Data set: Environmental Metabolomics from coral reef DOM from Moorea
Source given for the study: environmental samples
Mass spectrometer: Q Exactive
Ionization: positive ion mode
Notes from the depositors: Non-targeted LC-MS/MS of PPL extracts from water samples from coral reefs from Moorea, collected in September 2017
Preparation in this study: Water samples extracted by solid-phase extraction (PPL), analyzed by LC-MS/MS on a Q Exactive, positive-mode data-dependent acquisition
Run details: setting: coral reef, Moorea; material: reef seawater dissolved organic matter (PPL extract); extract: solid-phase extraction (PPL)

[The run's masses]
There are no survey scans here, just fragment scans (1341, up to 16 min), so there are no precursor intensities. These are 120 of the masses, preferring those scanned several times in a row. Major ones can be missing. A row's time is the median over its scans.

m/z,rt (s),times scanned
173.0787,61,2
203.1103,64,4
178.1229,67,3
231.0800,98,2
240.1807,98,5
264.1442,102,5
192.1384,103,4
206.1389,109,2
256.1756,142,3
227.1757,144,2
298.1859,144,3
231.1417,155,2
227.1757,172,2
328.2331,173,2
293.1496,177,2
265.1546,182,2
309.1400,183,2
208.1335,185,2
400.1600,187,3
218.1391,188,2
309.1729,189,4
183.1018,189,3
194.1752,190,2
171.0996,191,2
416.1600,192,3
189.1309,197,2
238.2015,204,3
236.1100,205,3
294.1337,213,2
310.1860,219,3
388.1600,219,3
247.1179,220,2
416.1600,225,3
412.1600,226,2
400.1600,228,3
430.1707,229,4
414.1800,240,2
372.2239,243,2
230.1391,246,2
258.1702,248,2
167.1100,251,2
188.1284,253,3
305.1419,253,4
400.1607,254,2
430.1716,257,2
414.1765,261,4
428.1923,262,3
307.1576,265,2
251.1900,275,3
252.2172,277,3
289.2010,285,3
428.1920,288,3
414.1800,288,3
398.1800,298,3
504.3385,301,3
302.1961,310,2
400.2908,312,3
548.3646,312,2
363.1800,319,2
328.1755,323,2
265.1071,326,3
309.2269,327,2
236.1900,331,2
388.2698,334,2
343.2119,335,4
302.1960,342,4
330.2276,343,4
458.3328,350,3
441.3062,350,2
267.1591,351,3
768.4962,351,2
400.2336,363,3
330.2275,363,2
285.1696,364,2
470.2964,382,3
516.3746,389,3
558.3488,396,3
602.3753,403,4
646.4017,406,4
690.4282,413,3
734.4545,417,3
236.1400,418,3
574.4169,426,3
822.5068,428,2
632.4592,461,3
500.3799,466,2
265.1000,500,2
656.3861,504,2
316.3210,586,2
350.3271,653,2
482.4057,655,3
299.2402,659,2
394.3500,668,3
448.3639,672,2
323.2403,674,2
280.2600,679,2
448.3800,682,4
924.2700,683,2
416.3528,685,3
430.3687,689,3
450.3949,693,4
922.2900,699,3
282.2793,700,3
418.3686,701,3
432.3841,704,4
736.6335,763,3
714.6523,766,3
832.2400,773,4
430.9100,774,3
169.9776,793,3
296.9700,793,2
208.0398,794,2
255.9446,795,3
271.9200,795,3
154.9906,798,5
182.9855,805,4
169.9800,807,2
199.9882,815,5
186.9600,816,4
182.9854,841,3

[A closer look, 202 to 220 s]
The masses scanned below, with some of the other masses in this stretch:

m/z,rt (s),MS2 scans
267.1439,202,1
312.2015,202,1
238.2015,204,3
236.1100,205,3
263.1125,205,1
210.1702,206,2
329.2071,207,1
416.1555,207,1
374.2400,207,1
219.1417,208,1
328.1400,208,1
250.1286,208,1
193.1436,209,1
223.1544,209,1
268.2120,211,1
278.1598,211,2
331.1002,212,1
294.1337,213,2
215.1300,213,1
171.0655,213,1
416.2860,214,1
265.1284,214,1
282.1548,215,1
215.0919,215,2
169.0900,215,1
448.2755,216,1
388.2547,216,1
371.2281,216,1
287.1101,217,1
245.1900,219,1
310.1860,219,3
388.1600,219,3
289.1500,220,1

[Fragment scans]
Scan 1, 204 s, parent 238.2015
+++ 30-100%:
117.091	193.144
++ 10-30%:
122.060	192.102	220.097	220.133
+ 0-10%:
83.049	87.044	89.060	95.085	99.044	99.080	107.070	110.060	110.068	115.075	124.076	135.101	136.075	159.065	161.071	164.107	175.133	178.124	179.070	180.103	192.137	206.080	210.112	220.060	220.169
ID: Ion C11H28NO4+, likely [M+NH4]+ of C11H24O4; structure open. Estimated probability 0.86.
Fragment ions: 115.075 C6H11O2+ | 117.091 C6H13O2+ | 175.133 C9H19O3+ | 193.144 C9H21O4+ loss of C2H7N

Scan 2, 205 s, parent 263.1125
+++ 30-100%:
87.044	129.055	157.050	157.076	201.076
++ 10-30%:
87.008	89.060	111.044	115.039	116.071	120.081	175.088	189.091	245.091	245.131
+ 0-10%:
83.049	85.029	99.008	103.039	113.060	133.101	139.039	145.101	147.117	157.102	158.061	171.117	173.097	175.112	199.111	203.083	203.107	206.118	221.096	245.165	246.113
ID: By mass alone: 157.076 C10H9N2+, 157.050 C7H9O4+, 129.055 C6H9O3+, 120.081 C8H10N+, 116.071 C5H10NO2+, 115.039 C5H7O3+, 113.060 C6H9O2+, 111.044 C6H7O2+, 99.008 C4H3O3+, 89.060 C4H9O2+, 87.044 C4H7O2+, 87.008 C3H3O3+, 85.029 C4H5O2+. Commonly read as 120.081 (phenylalanine immonium), though other structures fit. Formula: undetermined. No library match.

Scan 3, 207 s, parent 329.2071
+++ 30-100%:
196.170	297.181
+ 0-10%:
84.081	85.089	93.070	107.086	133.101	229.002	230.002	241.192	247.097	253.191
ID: Mass differences fit CH4O to 297.181. Ranked ion formulas (unconfirmed): C16H29N2O5+, score 0.42. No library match.

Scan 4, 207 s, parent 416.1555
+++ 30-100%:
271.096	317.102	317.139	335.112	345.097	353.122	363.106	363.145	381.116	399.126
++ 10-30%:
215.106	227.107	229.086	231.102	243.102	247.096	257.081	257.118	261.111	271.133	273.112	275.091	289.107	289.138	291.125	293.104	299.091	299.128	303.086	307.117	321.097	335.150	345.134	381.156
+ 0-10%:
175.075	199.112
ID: Ion C18H26NO10+, likely [M+NH4]+ of C18H22O10; structure open.

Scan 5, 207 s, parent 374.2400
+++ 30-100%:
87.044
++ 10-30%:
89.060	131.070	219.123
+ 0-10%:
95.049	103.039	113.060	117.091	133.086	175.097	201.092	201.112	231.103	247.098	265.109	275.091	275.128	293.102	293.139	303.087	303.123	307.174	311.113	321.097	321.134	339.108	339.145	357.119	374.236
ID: By mass alone: 131.070 C6H11O3+, 113.060 C6H9O2+, 89.060 C4H9O2+, 87.044 C4H7O2+. Formula: undetermined. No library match.

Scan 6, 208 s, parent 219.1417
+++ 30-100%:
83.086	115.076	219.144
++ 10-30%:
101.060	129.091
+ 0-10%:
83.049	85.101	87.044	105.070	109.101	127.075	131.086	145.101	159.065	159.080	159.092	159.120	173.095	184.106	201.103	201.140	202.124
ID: Ranked ion formulas (unconfirmed): C11H23O2S+, score 0.73. Top candidate: [M+H]+ of C11H22O2S. Under C11H23O2S+: peaks explained: 129.091 C7H13O2+, 115.076 C6H11O2+, 101.060 C5H9O2+, 87.044 C4H7O2+, 83.086 C6H11+. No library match.

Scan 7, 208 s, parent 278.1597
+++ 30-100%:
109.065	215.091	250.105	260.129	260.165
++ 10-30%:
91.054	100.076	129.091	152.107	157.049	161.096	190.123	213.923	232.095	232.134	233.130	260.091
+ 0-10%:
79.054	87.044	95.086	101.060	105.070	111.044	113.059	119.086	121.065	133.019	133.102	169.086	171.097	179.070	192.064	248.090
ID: By mass alone: 152.107 C9H14NO+, 133.102 C10H13+, 129.091 C7H13O2+, 119.086 C9H11+, 101.060 C5H9O2+, 100.076 C5H10NO+, 95.086 C7H11+, 87.044 C4H7O2+. Formula: undetermined. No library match.

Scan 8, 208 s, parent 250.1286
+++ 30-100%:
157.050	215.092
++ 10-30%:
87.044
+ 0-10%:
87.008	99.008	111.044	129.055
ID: Ion formula probably C10H20NO6+. Estimated probability 0.81.
Candidates for C10H16O6 [M+NH4]+, with the chance of each: CC1(C)OC2C(CO)(COC(=O)C2(C)O)O1 (11%) | none of these (89%)
Fragment ions: 87.044 C4H7O2+ loss of C6H13NO4 | 111.044 C6H7O2+ | 129.055 C6H9O3+ loss of C4H11NO3 | 157.050 C7H9O4+ | 215.092 C10H15O5+ loss of H2O + NH3

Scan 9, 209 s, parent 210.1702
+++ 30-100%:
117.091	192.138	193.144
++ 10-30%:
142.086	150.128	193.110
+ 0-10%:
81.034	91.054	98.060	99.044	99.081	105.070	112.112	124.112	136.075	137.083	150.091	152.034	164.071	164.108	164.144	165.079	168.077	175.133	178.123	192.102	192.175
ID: Ion C9H24NO4+, likely [M+NH4]+ of C9H20O4; structure open. Estimated probability 0.93. Likely class: Organooxygen compounds.
Fragment ions: 81.034 C5H5O+ | 91.054 C7H7+ | 117.091 C6H13O2+ | 175.133 C9H19O3+ loss of H2O + NH3 | 193.144 C9H21O4+ loss of NH3

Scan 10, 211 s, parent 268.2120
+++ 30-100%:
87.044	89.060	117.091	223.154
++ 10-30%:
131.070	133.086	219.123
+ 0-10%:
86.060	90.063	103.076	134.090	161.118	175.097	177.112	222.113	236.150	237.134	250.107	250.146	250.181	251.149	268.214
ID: Ion C12H30NO5+, likely [M+NH4]+ of C12H26O5; structure open. Estimated probability 0.85.
Fragment ions: 87.044 C4H7O2+ | 89.060 C4H9O2+ | 117.091 C6H13O2+ | 131.070 C6H11O3+ | 133.086 C6H13O3+ | 223.154 C10H23O5+ loss of C2H7N | 268.214 C12H30NO5+ precursor

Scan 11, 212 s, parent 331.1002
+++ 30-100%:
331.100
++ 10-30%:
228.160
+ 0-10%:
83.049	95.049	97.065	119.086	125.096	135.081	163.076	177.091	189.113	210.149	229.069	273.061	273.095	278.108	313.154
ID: Ion formula probably C12H20NaO9+. This ion alone may not settle the call.

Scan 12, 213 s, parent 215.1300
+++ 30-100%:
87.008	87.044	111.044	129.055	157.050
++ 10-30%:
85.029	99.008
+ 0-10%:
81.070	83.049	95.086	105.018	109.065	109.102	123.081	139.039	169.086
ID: By mass alone: 157.050 C7H9O4+. Formula: undetermined. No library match.

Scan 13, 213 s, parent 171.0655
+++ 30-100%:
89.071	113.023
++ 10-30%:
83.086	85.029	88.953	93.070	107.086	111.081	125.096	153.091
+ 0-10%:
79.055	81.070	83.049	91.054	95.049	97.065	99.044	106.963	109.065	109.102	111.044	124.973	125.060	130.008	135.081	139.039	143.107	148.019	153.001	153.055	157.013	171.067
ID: The ion is C8H11O4+. Estimated probability 1.00.
Candidates for C8H10O4 [M+H]+, with the chance of each: 1-O-methyl 4-O-prop-2-enyl (Z)-but-2-enedioate, C=CCOC(=O)C=CC(=O)OC (11%) | none of these (89%)
Fragment ions: 79.055 C6H7+ loss of C2H4O4 | 81.070 C6H9+ loss of C2H2O4 | 83.086 C6H11+ loss of C2O4 | 85.029 C4H5O2+ loss of C4H6O2 | 93.070 C7H9+ loss of CH2O4 | 95.049 C6H7O+ loss of C2H4O3 | 97.065 C6H9O+ loss of C2H2O3 | 99.044 C5H7O2+ loss of C3H4O2 | 109.065 C7H9O+ loss of CH2O3 | 111.044 C6H7O2+ loss of C2H4O2 | 113.023 C5H5O3+ loss of C3H6O | 171.067 C8H11O4+ precursor

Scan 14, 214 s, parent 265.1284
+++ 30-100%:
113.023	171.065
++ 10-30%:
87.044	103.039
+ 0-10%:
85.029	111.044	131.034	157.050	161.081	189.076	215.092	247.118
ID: Ion C11H21O7+, likely [M+H]+ of C11H20O7; structure open. Estimated probability 0.98.
Fragment ions: 85.029 C4H5O2+ loss of C7H16O5 | 87.044 C4H7O2+ loss of C7H14O5 | 103.039 C4H7O3+ loss of C7H14O4 | 113.023 C5H5O3+ | 161.081 C7H13O4+ loss of C4H8O3 | 171.065 C8H11O4+ | 189.076 C8H13O5+ loss of C3H8O2 | 215.092 C10H15O5+ | 247.118 C11H19O6+ loss of H2O

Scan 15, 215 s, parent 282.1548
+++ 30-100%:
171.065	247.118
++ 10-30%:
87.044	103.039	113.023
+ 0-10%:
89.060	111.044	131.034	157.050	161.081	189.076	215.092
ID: Appears at about the same time as scan 14, and the two masses fit one molecule, C11H20O7, as [M+H]+ there and [M+NH4]+ here. So this ion is probably C11H24NO7+.
Fragment ions: 87.044 C4H7O2+ loss of C7H17NO5 | 103.039 C4H7O3+ loss of C7H17NO4 | 113.023 C5H5O3+ | 161.081 C7H13O4+ loss of C4H11NO3 | 171.065 C8H11O4+ | 189.076 C8H13O5+ | 215.092 C10H15O5+ | 247.118 C11H19O6+ loss of H2O + NH3

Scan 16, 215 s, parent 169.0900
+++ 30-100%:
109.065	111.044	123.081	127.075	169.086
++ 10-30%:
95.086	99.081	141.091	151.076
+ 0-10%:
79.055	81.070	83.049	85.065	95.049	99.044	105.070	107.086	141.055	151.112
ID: Formula: undetermined. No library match.

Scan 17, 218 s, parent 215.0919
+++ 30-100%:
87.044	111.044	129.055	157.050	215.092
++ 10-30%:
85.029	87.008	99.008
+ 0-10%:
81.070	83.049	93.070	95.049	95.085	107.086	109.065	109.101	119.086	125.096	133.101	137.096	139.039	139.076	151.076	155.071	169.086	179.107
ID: Ion C10H15O5+, likely [M+H]+ of C10H14O5; structure open. Estimated probability 0.77.
Fragment ions: 85.029 C4H5O2+ loss of C6H10O3 | 87.008 C3H3O3+ loss of C7H12O2 | 87.044 C4H7O2+ loss of C6H8O3 | 99.008 C4H3O3+ loss of C6H12O2 | 111.044 C6H7O2+ loss of C4H8O3 | 129.055 C6H9O3+ loss of C4H6O2 | 139.039 C7H7O3+ loss of C3H8O2 | 157.050 C7H9O4+ loss of C3H6O | 215.092 C10H15O5+ precursor

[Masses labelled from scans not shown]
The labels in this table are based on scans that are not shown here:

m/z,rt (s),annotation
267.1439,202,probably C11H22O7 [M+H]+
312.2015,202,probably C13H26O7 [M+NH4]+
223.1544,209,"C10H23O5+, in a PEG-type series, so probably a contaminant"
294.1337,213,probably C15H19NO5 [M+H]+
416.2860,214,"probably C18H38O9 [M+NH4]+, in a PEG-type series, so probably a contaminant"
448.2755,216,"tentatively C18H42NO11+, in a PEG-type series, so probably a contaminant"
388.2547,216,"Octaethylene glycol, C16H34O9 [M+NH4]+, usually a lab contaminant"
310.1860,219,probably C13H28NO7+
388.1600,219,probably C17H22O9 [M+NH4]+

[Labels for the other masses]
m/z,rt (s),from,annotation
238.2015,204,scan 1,probably C11H24O4 [M+NH4]+
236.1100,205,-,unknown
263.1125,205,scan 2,unknown
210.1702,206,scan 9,probably C9H20O4 [M+NH4]+
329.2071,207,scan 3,unknown
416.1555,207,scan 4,probably C18H22O10 [M+NH4]+
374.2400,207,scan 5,unknown
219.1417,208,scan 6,unknown
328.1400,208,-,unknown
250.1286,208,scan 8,tentatively C10H20NO6+
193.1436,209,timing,probably [M+H]+ of the molecule that gives 210.1702 (C9H20O4)
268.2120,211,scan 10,probably C12H26O5 [M+NH4]+
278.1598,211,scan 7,unknown
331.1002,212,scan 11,tentatively C12H20NaO9+
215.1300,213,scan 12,unknown
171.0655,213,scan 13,C8H11O4+
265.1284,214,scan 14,probably C11H20O7 [M+H]+
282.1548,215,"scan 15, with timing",probably [M+NH4]+ of the molecule that gives 265.1284 (C11H20O7)
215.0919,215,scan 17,probably C10H14O5 [M+H]+
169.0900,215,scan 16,unknown
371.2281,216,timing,"probably [M+H]+ of the molecule that gives 388.2547 (Octaethylene glycol), usually a lab contaminant"
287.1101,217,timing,probably [M+Na]+ of the molecule that gives 265.1284 (C11H20O7)
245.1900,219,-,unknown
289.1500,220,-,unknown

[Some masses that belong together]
- At 206 s, 2 masses probably come from one molecule, C9H20O4: 210.1702 [M+NH4]+ and 193.1436 [M+H]+.
- At 214 s, 3 masses probably come from one molecule, C11H20O7: 265.1284 [M+H]+, 287.1101 [M+Na]+ and 282.1548 [M+NH4]+.
- At 216 s, 2 masses probably come from one molecule, Octaethylene glycol (C16H34O9), usually a lab contaminant: 388.2547 [M+NH4]+ and 371.2281 [M+H]+.